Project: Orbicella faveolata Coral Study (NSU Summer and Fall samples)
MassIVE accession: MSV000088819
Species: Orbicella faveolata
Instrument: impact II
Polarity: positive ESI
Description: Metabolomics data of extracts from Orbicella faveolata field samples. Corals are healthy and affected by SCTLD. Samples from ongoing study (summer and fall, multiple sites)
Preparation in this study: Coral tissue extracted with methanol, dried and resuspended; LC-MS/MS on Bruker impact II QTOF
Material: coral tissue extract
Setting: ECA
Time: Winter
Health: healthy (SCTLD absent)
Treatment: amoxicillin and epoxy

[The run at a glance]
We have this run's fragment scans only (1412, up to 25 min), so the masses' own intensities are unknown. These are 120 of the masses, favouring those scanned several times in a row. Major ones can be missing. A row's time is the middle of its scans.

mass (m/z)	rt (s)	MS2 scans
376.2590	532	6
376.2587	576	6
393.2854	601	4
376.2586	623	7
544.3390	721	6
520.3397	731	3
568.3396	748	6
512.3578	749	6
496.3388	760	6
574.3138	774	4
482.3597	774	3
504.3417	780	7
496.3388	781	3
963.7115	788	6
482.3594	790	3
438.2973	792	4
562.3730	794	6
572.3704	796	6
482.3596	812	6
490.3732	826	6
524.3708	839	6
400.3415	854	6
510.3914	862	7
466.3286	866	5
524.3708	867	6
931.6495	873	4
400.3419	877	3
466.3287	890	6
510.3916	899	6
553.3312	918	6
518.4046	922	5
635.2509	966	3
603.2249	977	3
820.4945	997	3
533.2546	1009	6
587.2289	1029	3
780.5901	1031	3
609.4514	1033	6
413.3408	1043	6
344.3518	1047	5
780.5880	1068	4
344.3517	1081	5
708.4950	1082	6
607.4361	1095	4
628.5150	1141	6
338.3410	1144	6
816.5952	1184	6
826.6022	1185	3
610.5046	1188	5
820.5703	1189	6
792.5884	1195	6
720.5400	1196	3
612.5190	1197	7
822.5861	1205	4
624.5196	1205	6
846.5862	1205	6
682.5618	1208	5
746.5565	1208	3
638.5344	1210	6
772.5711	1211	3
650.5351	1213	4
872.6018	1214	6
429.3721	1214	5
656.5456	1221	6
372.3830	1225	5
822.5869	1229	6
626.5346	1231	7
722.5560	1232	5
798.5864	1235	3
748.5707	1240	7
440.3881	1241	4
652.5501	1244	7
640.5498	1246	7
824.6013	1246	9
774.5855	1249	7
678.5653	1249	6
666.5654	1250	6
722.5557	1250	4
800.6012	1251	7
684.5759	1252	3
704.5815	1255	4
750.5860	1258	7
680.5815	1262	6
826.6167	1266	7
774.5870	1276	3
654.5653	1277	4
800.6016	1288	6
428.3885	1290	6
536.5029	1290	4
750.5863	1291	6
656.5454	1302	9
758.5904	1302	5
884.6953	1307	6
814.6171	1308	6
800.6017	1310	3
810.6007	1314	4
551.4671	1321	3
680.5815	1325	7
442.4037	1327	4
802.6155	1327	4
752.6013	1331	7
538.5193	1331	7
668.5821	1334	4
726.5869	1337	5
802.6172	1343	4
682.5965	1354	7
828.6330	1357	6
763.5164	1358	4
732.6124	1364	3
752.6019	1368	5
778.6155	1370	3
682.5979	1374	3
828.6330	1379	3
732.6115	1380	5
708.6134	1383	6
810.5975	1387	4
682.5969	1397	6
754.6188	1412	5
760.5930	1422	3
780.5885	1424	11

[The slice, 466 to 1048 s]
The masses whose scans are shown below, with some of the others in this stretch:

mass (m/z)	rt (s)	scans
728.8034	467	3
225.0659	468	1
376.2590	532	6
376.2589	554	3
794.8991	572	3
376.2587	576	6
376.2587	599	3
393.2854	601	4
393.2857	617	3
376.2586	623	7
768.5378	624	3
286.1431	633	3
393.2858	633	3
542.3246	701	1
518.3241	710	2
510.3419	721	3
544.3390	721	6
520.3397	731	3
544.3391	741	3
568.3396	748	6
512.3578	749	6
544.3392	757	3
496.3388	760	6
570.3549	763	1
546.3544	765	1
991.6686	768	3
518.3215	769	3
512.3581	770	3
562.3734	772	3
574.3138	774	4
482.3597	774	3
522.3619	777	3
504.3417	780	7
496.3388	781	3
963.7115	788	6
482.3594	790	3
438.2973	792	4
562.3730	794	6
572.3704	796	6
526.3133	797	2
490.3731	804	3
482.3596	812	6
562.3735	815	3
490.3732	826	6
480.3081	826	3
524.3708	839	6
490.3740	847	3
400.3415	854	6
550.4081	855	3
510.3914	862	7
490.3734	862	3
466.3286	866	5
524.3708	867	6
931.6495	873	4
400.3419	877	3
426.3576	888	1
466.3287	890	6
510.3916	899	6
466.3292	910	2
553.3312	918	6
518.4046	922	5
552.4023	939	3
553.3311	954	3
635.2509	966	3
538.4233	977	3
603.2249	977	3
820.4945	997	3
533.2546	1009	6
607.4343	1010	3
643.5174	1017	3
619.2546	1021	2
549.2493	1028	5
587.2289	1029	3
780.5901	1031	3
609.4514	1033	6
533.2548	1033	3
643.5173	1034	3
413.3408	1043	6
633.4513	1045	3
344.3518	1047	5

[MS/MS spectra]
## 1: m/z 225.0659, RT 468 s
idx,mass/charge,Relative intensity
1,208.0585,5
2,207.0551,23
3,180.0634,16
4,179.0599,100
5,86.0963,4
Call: [M+H]+ of C13H8N2O2: phenazine-1-carboxylic acid, O=C(O)c1cccc2nc3ccccc3nc12, or an isomer much like it. Class: Diazanaphthalenes.
Peaks: 207.0551 C13H7N2O+ (H2O lost); 179.0599 C12H7N2+ (CH2O2 lost)
Ranked candidates for C13H8N2O2 [M+H]+: phenazine-1-carboxylic acid, O=C(O)c1cccc2nc3ccccc3nc12, p=48%; not listed, p=52%

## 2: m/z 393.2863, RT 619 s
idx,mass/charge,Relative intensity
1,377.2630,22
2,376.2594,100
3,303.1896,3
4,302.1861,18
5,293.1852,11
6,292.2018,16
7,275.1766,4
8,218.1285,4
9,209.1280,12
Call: Composition C21H37N4O3+; not identified further. Class: Benzene and substituted derivatives.
Peaks: 376.2594 C21H34N3O3+ (NH3 lost); 302.1861 C19H26O3+•; 293.1852 C16H25N2O3+ (C5H12N2 lost); 292.2018 C16H26N3O2+ (C5H11NO lost); 209.1280 C11H17N2O2+ (C10H20N2O lost)

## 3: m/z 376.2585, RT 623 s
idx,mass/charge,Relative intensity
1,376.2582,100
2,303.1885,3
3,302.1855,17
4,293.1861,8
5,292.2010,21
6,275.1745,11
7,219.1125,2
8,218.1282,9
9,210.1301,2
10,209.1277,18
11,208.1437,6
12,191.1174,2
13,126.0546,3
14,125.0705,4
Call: Composition C21H34N3O3+; not identified further. Class: Benzene and substituted derivatives.
Peaks: 376.2582 precursor; 302.1855 C17H24N3O2+ (C4H10O lost); 293.1861 C16H25N2O3+ (C5H9N lost); 292.2010 C16H26N3O2+ (C5H8O lost); 275.1745 C16H23N2O2+ (C5H11NO lost); 219.1125 C12H15N2O2+ (C9H19NO lost); 218.1282 C12H16N3O+ (C9H18O2 lost); 209.1277 C11H17N2O2+ (C10H17NO lost); 208.1437 C11H18N3O+ (C10H16O2 lost); 191.1174 C11H15N2O+ (C10H19NO2 lost); 126.0546 C6H8NO2+; 125.0705 C6H9N2O+

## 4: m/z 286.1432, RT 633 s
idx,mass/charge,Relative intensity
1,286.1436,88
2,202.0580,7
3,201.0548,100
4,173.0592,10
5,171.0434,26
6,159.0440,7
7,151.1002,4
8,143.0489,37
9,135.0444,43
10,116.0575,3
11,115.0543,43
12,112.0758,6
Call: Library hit: Piperine; C17H19NO3; [M+H]+; O=C(C=CC=Cc1ccc2c(c1)OCO2)N1CCCCC1. Compound class: Alkaloids and derivatives.
Peaks: 286.1436 precursor; 201.0548 C12H9O3+ (*C(=O)C=CC=Cc1ccc2c(c1)OCO2); 173.0592 C11H9O2+ (*C=CC=Cc1ccc2c(c1)OCO2); 171.0434 C11H7O2+ (C6H13NO lost); 159.0440 C10H7O2+ (C7H13NO lost); 143.0489 C10H7O+ (C7H13NO2 lost); 135.0444 C8H7O2+ (C9H13NO lost); 115.0543 C9H7+ (C8H13NO3 lost); 112.0758 C6H10NO+ (*C(=O)N1CCCCC1)

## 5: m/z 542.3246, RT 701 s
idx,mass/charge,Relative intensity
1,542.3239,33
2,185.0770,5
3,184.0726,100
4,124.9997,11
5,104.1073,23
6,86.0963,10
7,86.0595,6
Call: Lipid: LPC 20:5 (C28H48NO7P, [M+H]+).
Peaks: 542.3239 precursor; 124.9997 C2H6O4P+; 104.1073 C5H14NO+; 86.0963 C5H12N+; 86.0595 C4H8NO+

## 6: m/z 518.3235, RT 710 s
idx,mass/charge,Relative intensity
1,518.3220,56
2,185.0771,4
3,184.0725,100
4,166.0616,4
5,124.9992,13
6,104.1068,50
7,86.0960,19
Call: Lipid: LPC 18:3 (C26H48NO7P, [M+H]+).
Peaks: 518.3220 precursor; 124.9992 C2H6O4P+; 104.1068 C5H14NO+; 86.0960 C5H12N+

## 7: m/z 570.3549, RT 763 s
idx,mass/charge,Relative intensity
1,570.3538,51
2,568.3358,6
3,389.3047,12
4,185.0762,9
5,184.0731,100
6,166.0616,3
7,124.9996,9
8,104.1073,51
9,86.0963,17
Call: [M+H]+ of LPC 22:5, C30H52NO7P (rule-based lipid annotation).
Peaks: 570.3538 precursor; 389.3047 C25H41O3+ (C5H12NO4P lost); 124.9996 C2H6O4P+; 104.1073 C5H14NO+; 86.0963 C5H12N+

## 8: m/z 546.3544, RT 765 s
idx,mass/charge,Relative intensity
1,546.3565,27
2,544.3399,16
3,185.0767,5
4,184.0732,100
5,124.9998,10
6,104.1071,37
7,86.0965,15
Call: LPC 20:3, C28H52NO7P, [M+H]+; lysophosphatidylcholine by its class-specific fragments.
Peaks: 546.3565 precursor; 124.9998 C2H6O4P+; 104.1071 C5H14NO+; 86.0965 C5H12N+

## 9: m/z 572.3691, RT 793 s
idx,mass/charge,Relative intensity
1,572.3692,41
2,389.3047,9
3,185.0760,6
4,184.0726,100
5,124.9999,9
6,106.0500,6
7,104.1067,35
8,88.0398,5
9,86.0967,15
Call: LPC 22:4, C30H54NO7P, [M+H]+; lysophosphatidylcholine by its class-specific fragments.
Peaks: 572.3692 precursor; 389.3047 C25H41O3+ (C5H14NO4P lost); 124.9999 C2H6O4P+; 106.0500 C3H8NO3+; 104.1067 C5H14NO+; 88.0398 C3H6NO2+; 86.0967 C5H12N+

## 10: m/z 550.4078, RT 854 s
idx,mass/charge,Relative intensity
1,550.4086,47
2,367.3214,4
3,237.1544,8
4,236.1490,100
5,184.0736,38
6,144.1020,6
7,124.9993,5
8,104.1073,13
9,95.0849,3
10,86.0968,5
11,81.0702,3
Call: LDGTS 22:4, C32H55NO6, [M+H]+; lyso-DGTS or lyso-DGTA betaine lipid by its class-specific fragments.
Peaks: 550.4086 precursor; 236.1490 C10H22NO5+; 144.1020 C7H14NO2+

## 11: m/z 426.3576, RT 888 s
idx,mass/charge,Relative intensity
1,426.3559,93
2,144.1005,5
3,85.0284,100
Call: Composition C25H48NO4+; not identified further. Class: Fatty Acyls.
Peaks: 426.3559 precursor; 85.0284 C4H5O2+

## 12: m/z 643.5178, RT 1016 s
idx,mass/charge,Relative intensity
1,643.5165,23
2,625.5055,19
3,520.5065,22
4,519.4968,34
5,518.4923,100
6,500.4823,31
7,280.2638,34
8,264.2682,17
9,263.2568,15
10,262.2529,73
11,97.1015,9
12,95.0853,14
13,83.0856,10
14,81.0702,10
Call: [M+H]+ of C36H71N2O5P; a weak lead is CCCCCCCCCC=CCCC=CC(O)C(COP(=O)(O)CCN)NC(=O)CCCCCCCCCCCCCCC or something close to it.
Peaks: 643.5165 precursor; 625.5055 C36H70N2O4P+ (H2O lost); 520.5065 C34H66NO2+ (C2H6NO3P lost); 518.4923 C34H64NO2+ (C2H8NO3P lost); 500.4823 C34H62NO+; 280.2638 C18H34NO+; 264.2682 C18H34N+; 262.2529 C18H32N+; 97.1015 C7H13+; 95.0853 C7H11+; 83.0856 C6H11+; 81.0702 C6H9+

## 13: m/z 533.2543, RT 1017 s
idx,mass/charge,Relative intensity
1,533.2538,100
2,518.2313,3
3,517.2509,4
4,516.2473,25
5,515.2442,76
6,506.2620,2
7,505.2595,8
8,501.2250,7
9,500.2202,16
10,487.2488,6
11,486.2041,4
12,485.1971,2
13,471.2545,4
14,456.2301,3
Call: Ion formula probably C33H33N4O3+.
Peaks: 533.2538 precursor; 515.2442 C33H31N4O2+ (H2O lost); 505.2595 C32H33N4O2+ (CO lost); 500.2202 C32H28N4O2+•; 487.2488 C32H31N4O+ (CH2O2 lost); 471.2545 C32H31N4+ (CH2O3 lost)

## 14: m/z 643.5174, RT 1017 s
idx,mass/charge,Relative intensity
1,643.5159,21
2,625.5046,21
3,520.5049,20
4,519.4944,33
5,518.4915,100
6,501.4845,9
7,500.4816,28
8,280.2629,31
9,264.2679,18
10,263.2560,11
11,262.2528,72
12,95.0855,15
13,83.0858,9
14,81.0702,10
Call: [M+H]+ of C36H71N2O5P; a weak lead is CCCCCCCCCC=CCCC=CC(O)C(COP(=O)(O)CCN)NC(=O)CCCCCCCCCCCCCCC or something close to it.
Peaks: 643.5159 precursor; 625.5046 C36H70N2O4P+ (H2O lost); 518.4915 C34H64NO2+ (C2H8NO3P lost); 500.4816 C34H62NO+; 280.2629 C18H34NO+; 264.2679 C18H34N+; 262.2528 C18H32N+; 95.0855 C7H11+; 83.0858 C6H11+; 81.0702 C6H9+

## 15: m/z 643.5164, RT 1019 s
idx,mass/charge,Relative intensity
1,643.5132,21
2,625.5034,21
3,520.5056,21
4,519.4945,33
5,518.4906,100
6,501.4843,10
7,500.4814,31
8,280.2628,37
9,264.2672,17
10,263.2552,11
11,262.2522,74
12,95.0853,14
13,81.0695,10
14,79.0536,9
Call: [M+H]+ of C36H71N2O5P; a weak lead is CCCCCCCCCC=CCCC=CC(O)C(COP(=O)(O)CCN)NC(=O)CCCCCCCCCCCCCCC or something close to it.
Peaks: 643.5132 precursor; 625.5034 C36H70N2O4P+ (H2O lost); 520.5056 C34H66NO2+ (C2H6NO3P lost); 518.4906 C34H64NO2+ (C2H8NO3P lost); 500.4814 C34H62NO+; 280.2628 C18H34NO+; 264.2672 C18H34N+; 262.2522 C18H32N+; 95.0853 C7H11+; 81.0695 C6H9+; 79.0536 C6H7+

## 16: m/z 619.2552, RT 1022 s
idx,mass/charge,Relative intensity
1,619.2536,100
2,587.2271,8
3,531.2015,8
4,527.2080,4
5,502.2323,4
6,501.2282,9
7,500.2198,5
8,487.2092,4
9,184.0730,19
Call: Losses from the precursor: CH4O to 587.2271. Candidate ion formulas, none certain: C35H39O10+, score 0.14. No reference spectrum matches.

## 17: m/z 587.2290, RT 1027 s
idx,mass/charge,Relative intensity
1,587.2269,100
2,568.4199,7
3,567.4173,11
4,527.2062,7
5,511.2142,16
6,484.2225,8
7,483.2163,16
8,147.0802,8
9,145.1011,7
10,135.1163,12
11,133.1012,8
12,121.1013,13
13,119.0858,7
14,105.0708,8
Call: Ion formula probably C35H31N4O5+. A better scan would help confirm this.
Peaks: 587.2269 precursor; 527.2062 C33H27N4O3+ (C2H4O2 lost); 511.2142 C33H27N4O2+ (C2H4O3 lost); 147.0802 C10H11O+; 145.1011 C11H13+; 135.1163 C10H15+; 133.1012 C10H13+; 121.1013 C9H13+; 119.0858 C9H11+
Ranked candidates for C35H30N4O5 [M+H]+: C=CC1=C(C)c2cc3[nH]c(c(C=CC(=O)O)c3C)c3c4nc(cc5[nH]c(cc1n2)c(C)c5C=C)C(C)=C4C(=O)C3C(=O)OC, p=27%; not listed, p=73%

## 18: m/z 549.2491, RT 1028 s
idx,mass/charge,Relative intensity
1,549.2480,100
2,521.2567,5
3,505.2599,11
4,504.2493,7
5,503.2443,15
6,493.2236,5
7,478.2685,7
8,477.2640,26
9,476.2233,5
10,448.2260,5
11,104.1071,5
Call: [M+H]+ of C33H32N4O4; a weak lead is C=Cc1c(C)c2cc3nc4c5c6nc(cc7[nH]c(cc1[nH]2)c(C)c7CC)C(C)=C6C(=O)OC5(O)C(=O)CCC4C3C or something close to it. Class: Tetrapyrroles and derivatives.
Peaks: 549.2480 precursor; 521.2567 C32H33N4O3+ (CO lost); 505.2599 C32H33N4O2+ (CO2 lost); 503.2443 C32H31N4O2+ (CH2O2 lost); 493.2236 C30H29N4O3+ (C3H4O lost); 477.2640 C31H33N4O+ (C2O3 lost); 476.2233 C32H30NO3+ (CH3N3O lost); 448.2260 C31H30NO2+ (C2H3N3O2 lost); 104.1071 C5H14NO+
Ranked candidates for C33H32N4O4 [M+H]+: C=Cc1c(C)c2cc3nc4c5c6nc(cc7[nH]c(cc1[nH]2)c(C)c7CC)C(C)=C6C(=O)OC5(O)C(=O)CCC4C3C, p=35%; C=CC1=C(C)c2cc3[nH]c(c4c5[nH]c(cc6nc(cc1n2)C(C)=C6CC)c(C)c5C(=O)OC4=O)C(CCC=O)C3C (in silico), p=4%; not listed, p=61%

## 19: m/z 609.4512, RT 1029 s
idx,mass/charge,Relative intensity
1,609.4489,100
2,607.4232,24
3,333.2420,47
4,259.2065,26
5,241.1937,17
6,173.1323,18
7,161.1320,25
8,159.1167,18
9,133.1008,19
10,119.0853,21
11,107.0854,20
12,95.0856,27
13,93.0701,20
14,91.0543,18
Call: Ion formula probably C39H61O5+.
Peaks: 609.4489 precursor; 333.2420 C21H33O3+; 259.2065 C18H27O+; 241.1937 C18H25+; 173.1323 C13H17+; 161.1320 C12H17+; 159.1167 C12H15+; 133.1008 C10H13+; 119.0853 C9H11+; 107.0854 C8H11+; 95.0856 C7H11+; 93.0701 C7H9+; 91.0543 C7H7+

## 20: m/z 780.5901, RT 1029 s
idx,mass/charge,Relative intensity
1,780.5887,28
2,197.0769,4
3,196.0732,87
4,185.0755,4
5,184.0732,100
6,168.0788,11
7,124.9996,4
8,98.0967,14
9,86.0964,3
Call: Ion formula probably C45H83NO7P+. Class: Glycerophospholipids.
Peaks: 780.5887 precursor; 196.0732 C6H15NO4P+; 168.0788 C5H15NO3P+; 98.0967 C6H12N+

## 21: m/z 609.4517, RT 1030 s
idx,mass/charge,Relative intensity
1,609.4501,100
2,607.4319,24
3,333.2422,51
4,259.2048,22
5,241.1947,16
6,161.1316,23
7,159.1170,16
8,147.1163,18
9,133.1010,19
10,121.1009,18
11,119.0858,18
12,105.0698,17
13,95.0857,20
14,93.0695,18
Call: Ion formula probably C39H61O5+.
Peaks: 609.4501 precursor; 333.2422 C21H33O3+; 259.2048 C18H27O+; 241.1947 C18H25+; 161.1316 C12H17+; 159.1170 C12H15+; 147.1163 C11H15+; 133.1010 C10H13+; 121.1009 C9H13+; 119.0858 C9H11+; 105.0698 C8H9+; 95.0857 C7H11+; 93.0695 C7H9+

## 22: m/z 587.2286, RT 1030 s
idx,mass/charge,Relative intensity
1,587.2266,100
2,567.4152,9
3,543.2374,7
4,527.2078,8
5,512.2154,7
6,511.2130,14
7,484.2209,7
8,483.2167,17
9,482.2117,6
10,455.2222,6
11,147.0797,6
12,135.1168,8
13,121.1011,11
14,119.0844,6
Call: Ion formula probably C35H31N4O5+. A better scan would help confirm this.
Peaks: 587.2266 precursor; 543.2374 C34H31N4O3+ (CO2 lost); 527.2078 C33H27N4O3+ (C2H4O2 lost); 511.2130 C33H27N4O2+ (C2H4O3 lost); 482.2117 C34H28NO2+ (CH3N3O3 lost); 147.0797 C10H11O+; 135.1168 C10H15+; 121.1011 C9H13+; 119.0844 C9H11+
Ranked candidates for C35H30N4O5 [M+H]+: C=CC1=C(C)c2cc3[nH]c(c(C=CC(=O)O)c3C)c3c4nc(cc5[nH]c(cc1n2)c(C)c5C=C)C(C)=C4C(=O)C3C(=O)OC, p=27%; not listed, p=73%

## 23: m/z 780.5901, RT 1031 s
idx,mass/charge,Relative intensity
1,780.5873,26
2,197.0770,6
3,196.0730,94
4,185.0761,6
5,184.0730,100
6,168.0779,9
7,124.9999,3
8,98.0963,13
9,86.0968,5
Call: Ion formula probably C45H83NO7P+. Class: Glycerophospholipids.
Peaks: 780.5873 precursor; 196.0730 C6H15NO4P+; 168.0779 C5H15NO3P+; 98.0963 C6H12N+; 86.0968 C5H12N+

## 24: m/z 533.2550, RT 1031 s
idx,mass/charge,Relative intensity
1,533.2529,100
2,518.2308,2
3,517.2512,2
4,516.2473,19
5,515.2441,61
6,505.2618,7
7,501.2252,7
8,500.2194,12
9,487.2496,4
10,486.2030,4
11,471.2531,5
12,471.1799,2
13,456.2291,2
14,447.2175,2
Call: Likely formula C33H32N4O3 ([M+H]+, ion C33H33N4O3+). Class: Tetrapyrroles and derivatives.
Peaks: 533.2529 precursor; 515.2441 C33H31N4O2+ (H2O lost); 505.2618 C32H33N4O2+ (CO lost); 501.2252 C32H29N4O2+ (CH4O lost); 500.2194 C32H28N4O2+•; 487.2496 C32H31N4O+ (CH2O2 lost); 471.2531 C32H31N4+ (CH2O3 lost)

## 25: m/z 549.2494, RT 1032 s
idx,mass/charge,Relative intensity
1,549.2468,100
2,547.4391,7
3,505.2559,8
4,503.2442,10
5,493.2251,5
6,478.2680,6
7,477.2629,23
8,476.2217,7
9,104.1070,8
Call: Likely formula C33H32N4O4 ([M+H]+, ion C33H33N4O4+). Class: Tetrapyrroles and derivatives.
Peaks: 549.2468 precursor; 503.2442 C32H31N4O2+ (CH2O2 lost); 493.2251 C30H29N4O3+ (C3H4O lost); 477.2629 C31H33N4O+ (C2O3 lost); 476.2217 C32H30NO3+ (CH3N3O lost); 104.1070 C5H14NO+
Ranked candidates for C33H32N4O4 [M+H]+: C=Cc1c(C)c2cc3nc4c5c6nc(cc7[nH]c(cc1[nH]2)c(C)c7CC)C(C)=C6C(=O)OC5(O)C(=O)CCC4C3C, p=21%; C=CC1=C(C)c2cc3[nH]c(c4c5[nH]c(cc6nc(cc1n2)C(C)=C6CC)c(C)c5C(=O)OC4=O)C(CCC=O)C3C (in silico), p=3%; C=Cc1c(C)c2cc3[nH]c(cc4nc(cc5nc(cc1[nH]2)C(C)=C5CC(=O)O)C(CCC(=O)O)=C4C)c(C)c3C=C, p=3%; not listed, p=73%

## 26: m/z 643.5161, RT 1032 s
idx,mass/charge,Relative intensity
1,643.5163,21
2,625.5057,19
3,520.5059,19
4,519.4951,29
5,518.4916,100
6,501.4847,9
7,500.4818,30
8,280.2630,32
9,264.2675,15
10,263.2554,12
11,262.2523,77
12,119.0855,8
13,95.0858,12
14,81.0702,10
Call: [M+H]+ of C36H71N2O5P; a weak lead is CCCCCCCCCC=CCCC=CC(O)C(COP(=O)(O)CCN)NC(=O)CCCCCCCCCCCCCCC or something close to it.
Peaks: 643.5163 precursor; 625.5057 C36H70N2O4P+ (H2O lost); 520.5059 C34H66NO2+ (C2H6NO3P lost); 518.4916 C34H64NO2+ (C2H8NO3P lost); 500.4818 C34H62NO+; 280.2630 C18H34NO+; 264.2675 C18H34N+; 262.2523 C18H32N+; 119.0855 C9H11+; 95.0858 C7H11+; 81.0702 C6H9+

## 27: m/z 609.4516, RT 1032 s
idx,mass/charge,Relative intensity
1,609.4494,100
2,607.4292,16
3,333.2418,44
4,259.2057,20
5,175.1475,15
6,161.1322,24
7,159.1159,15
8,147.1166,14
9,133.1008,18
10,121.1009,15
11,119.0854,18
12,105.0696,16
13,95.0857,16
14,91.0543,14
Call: Ion formula probably C39H61O5+.
Peaks: 609.4494 precursor; 333.2418 C21H33O3+; 259.2057 C18H27O+; 175.1475 C13H19+; 161.1322 C12H17+; 159.1159 C12H15+; 147.1166 C11H15+; 133.1008 C10H13+; 121.1009 C9H13+; 119.0854 C9H11+; 105.0696 C8H9+; 95.0857 C7H11+; 91.0543 C7H7+

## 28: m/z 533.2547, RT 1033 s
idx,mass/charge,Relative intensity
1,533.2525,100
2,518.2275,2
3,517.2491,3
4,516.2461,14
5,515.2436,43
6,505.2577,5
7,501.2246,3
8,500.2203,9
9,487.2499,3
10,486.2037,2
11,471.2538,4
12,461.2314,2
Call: Likely formula C33H32N4O3 ([M+H]+, ion C33H33N4O3+). Class: Tetrapyrroles and derivatives.
Peaks: 533.2525 precursor; 515.2436 C33H31N4O2+ (H2O lost); 505.2577 C32H33N4O2+ (CO lost); 500.2203 C32H28N4O2+•; 487.2499 C32H31N4O+ (CH2O2 lost); 471.2538 C32H31N4+ (CH2O3 lost); 461.2314 C30H29N4O+ (C3H4O2 lost)

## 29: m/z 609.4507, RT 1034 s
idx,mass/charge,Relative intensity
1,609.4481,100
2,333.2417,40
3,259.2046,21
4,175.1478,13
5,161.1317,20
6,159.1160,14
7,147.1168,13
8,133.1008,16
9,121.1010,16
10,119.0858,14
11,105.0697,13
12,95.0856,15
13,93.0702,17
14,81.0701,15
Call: Ion formula probably C39H61O5+.
Peaks: 609.4481 precursor; 333.2417 C21H33O3+; 259.2046 C18H27O+; 175.1478 C13H19+; 161.1317 C12H17+; 159.1160 C12H15+; 147.1168 C11H15+; 133.1008 C10H13+; 121.1010 C9H13+; 119.0858 C9H11+; 105.0697 C8H9+; 95.0856 C7H11+; 93.0702 C7H9+; 81.0701 C6H9+

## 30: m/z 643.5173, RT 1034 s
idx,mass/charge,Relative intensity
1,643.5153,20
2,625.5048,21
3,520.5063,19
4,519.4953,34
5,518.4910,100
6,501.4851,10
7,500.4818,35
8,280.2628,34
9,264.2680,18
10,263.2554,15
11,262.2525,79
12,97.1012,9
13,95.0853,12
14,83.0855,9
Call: [M+H]+ of C36H71N2O5P; a weak lead is CCCCCCCCCC=CCCC=CC(O)C(COP(=O)(O)CCN)NC(=O)CCCCCCCCCCCCCCC or something close to it.
Peaks: 643.5153 precursor; 625.5048 C36H70N2O4P+ (H2O lost); 520.5063 C34H66NO2+ (C2H6NO3P lost); 518.4910 C34H64NO2+ (C2H8NO3P lost); 500.4818 C34H62NO+; 280.2628 C18H34NO+; 264.2680 C18H34N+; 262.2525 C18H32N+; 97.1012 C7H13+; 95.0853 C7H11+; 83.0855 C6H11+

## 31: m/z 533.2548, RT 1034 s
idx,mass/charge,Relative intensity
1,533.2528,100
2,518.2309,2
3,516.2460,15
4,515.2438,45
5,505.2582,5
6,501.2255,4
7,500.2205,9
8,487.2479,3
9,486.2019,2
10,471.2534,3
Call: Likely formula C33H32N4O3 ([M+H]+, ion C33H33N4O3+). Class: Tetrapyrroles and derivatives.
Peaks: 533.2528 precursor; 515.2438 C33H31N4O2+ (H2O lost); 505.2582 C32H33N4O2+ (CO lost); 500.2205 C32H28N4O2+•; 487.2479 C32H31N4O+ (CH2O2 lost); 471.2534 C32H31N4+ (CH2O3 lost)

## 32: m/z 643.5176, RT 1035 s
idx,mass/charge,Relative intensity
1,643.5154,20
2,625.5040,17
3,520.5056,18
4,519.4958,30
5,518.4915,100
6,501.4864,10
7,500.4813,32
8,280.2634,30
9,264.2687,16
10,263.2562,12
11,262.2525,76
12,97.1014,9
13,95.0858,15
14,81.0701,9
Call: [M+H]+ of C36H71N2O5P; a weak lead is CCCCCCCCCC=CCCC=CC(O)C(COP(=O)(O)CCN)NC(=O)CCCCCCCCCCCCCCC or something close to it.
Peaks: 643.5154 precursor; 625.5040 C36H70N2O4P+ (H2O lost); 520.5056 C34H66NO2+ (C2H6NO3P lost); 518.4915 C34H64NO2+ (C2H8NO3P lost); 500.4813 C34H62NO+; 280.2634 C18H34NO+; 264.2687 C18H34N+; 262.2525 C18H32N+; 97.1014 C7H13+; 95.0858 C7H11+; 81.0701 C6H9+

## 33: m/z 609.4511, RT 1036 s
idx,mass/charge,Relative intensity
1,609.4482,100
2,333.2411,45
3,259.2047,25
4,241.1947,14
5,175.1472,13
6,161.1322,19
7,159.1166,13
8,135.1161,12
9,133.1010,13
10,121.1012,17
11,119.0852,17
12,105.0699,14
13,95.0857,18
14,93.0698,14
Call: Ion formula probably C39H61O5+.
Peaks: 609.4482 precursor; 333.2411 C21H33O3+; 259.2047 C18H27O+; 241.1947 C18H25+; 175.1472 C13H19+; 161.1322 C12H17+; 159.1166 C12H15+; 135.1161 C10H15+; 133.1010 C10H13+; 121.1012 C9H13+; 119.0852 C9H11+; 105.0699 C8H9+; 95.0857 C7H11+; 93.0698 C7H9+

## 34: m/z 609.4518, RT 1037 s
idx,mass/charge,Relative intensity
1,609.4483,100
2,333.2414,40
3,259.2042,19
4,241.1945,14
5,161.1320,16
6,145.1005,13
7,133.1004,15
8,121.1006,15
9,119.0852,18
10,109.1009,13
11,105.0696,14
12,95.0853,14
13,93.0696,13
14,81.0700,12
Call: Ion formula probably C39H61O5+.
Peaks: 609.4483 precursor; 333.2414 C21H33O3+; 259.2042 C18H27O+; 241.1945 C18H25+; 161.1320 C12H17+; 145.1005 C11H13+; 133.1004 C10H13+; 121.1006 C9H13+; 119.0852 C9H11+; 109.1009 C8H13+; 105.0696 C8H9+; 95.0853 C7H11+; 93.0696 C7H9+; 81.0700 C6H9+

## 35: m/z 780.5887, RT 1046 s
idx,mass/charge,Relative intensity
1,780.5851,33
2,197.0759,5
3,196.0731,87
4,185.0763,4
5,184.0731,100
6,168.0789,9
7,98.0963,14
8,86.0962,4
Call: Ion formula probably C45H83NO7P+. Class: Glycerophospholipids.
Peaks: 780.5851 precursor; 196.0731 C6H15NO4P+; 168.0789 C5H15NO3P+; 98.0963 C6H12N+

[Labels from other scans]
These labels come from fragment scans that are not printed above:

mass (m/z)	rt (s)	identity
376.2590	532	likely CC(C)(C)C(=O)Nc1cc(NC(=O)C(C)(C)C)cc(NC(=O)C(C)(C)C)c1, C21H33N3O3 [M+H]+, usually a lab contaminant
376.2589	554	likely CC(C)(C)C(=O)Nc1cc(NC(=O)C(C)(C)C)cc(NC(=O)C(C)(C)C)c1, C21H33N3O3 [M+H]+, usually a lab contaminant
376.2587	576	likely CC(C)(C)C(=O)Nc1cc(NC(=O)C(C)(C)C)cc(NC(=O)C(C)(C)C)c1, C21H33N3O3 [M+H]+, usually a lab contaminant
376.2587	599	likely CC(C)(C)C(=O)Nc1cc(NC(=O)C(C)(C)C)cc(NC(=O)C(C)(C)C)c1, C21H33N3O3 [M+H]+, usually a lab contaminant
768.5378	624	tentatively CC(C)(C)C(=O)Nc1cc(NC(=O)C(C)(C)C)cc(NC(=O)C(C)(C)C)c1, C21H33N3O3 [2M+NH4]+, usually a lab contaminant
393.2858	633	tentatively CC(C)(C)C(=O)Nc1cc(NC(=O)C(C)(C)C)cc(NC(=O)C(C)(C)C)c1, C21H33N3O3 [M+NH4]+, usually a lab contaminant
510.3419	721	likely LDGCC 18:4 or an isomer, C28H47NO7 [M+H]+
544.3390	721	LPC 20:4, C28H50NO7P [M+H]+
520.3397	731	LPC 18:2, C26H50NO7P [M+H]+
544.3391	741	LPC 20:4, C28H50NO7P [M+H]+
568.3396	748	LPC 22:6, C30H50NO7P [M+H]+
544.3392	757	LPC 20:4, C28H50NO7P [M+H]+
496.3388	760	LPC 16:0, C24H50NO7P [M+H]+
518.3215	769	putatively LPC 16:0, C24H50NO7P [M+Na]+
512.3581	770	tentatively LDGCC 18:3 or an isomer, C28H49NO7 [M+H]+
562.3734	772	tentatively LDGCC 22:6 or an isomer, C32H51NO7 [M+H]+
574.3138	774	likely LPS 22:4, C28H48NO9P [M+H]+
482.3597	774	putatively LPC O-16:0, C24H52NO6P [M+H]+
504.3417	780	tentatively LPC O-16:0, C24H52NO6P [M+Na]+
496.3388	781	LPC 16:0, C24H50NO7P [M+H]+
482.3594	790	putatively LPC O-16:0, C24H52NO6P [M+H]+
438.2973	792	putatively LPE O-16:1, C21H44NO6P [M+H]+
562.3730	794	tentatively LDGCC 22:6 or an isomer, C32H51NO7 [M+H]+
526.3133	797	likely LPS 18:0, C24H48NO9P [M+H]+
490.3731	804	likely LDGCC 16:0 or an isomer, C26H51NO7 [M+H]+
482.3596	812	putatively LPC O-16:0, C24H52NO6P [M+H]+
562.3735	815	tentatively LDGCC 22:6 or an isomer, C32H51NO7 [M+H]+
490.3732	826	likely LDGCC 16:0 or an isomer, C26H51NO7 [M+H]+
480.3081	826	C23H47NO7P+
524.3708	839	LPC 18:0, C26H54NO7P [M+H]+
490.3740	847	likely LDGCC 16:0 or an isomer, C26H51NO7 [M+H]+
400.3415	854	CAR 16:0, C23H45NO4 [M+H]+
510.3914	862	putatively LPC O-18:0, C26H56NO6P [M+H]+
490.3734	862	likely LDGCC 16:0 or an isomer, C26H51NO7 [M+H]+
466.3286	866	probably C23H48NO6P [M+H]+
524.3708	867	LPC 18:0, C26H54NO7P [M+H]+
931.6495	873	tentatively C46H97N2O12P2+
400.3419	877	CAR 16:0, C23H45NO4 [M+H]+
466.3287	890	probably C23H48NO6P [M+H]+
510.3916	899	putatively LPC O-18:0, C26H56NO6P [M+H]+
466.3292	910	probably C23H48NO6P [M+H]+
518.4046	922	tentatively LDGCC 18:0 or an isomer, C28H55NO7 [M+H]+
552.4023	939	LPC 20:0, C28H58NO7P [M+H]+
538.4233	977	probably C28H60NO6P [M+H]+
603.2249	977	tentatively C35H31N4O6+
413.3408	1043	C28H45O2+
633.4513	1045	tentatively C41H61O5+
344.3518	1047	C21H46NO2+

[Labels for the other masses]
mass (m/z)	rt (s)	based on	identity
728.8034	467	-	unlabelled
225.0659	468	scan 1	phenazine-1-carboxylic acid or an isomer, C13H8N2O2 [M+H]+
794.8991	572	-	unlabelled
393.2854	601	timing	probably [M+NH4]+ of the molecule that gives 376.2587 (C21H33N3O3), usually a lab contaminant
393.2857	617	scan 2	C21H37N4O3+
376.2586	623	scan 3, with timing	probably [M+H]+ of the molecule that gives 768.5378 (C21H33N3O3), usually a lab contaminant
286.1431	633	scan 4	putatively Piperine, C17H19NO3 [M+H]+
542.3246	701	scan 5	LPC 20:5, C28H48NO7P [M+H]+
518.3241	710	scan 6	LPC 18:3, C26H48NO7P [M+H]+
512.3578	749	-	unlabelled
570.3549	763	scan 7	LPC 22:5, C30H52NO7P [M+H]+
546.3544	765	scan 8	LPC 20:3, C28H52NO7P [M+H]+
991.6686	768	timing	probably [2M+H]+ of the molecule that gives 518.3215 (putatively LPC 16:0)
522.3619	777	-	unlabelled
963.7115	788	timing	probably [2M+H]+ of the molecule that gives 482.3594 (putatively LPC O-16:0)
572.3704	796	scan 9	LPC 22:4, C30H54NO7P [M+H]+
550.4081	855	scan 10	LDGTS 22:4, C32H55NO6 [M+H]+
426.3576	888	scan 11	C25H48NO4+
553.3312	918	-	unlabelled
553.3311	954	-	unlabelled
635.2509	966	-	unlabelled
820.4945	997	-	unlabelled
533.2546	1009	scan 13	tentatively C33H33N4O3+
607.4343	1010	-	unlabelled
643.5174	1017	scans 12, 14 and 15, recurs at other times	tentatively CCCCCCCCCC=CCCC=CC(O)C(COP(=O)(O)CCN)NC(=O)CCCCCCCCCCCCCCC or an isomer, C36H71N2O5P [M+H]+ (perhaps background, or a peak's tail)
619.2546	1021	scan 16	unlabelled
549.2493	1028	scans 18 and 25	tentatively C=Cc1c(C)c2cc3nc4c5c6nc(cc7[nH]c(cc1[nH]2)c(C)c7CC)C(C)=C6C(=O)OC5(O)C(=O)CCC4C3C or an isomer, C33H32N4O4 [M+H]+
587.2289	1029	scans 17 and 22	tentatively C35H31N4O5+
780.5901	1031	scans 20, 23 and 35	tentatively C45H83NO7P+
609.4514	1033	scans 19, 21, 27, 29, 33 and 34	tentatively C39H61O5+
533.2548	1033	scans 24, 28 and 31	probably C33H32N4O3 [M+H]+
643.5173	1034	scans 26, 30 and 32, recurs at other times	tentatively CCCCCCCCCC=CCCC=CC(O)C(COP(=O)(O)CCN)NC(=O)CCCCCCCCCCCCCCC or an isomer, C36H71N2O5P [M+H]+ (perhaps background, or a peak's tail)

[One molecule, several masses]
- At 599 s, 2 masses probably come from one molecule, likely CC(C)(C)C(=O)Nc1cc(NC(=O)C(C)(C)C)cc(NC(=O)C(C)(C)C)c1 (C21H33N3O3), usually a lab contaminant: 376.2587 [M+H]+ and 393.2854 [M+NH4]+.
- At 624 s, 2 masses probably come from one molecule, tentatively CC(C)(C)C(=O)Nc1cc(NC(=O)C(C)(C)C)cc(NC(=O)C(C)(C)C)c1 (C21H33N3O3), usually a lab contaminant: 768.5378 [2M+NH4]+ and 376.2586 [M+H]+.
- At 769 s, 2 masses probably come from one molecule, putatively LPC 16:0 (C24H50NO7P): 518.3215 [M+Na]+ and 991.6686 [2M+H]+.
- At 790 s, 2 masses probably come from one molecule, putatively LPC O-16:0 (C24H52NO6P): 482.3594 [M+H]+ and 963.7115 [2M+H]+.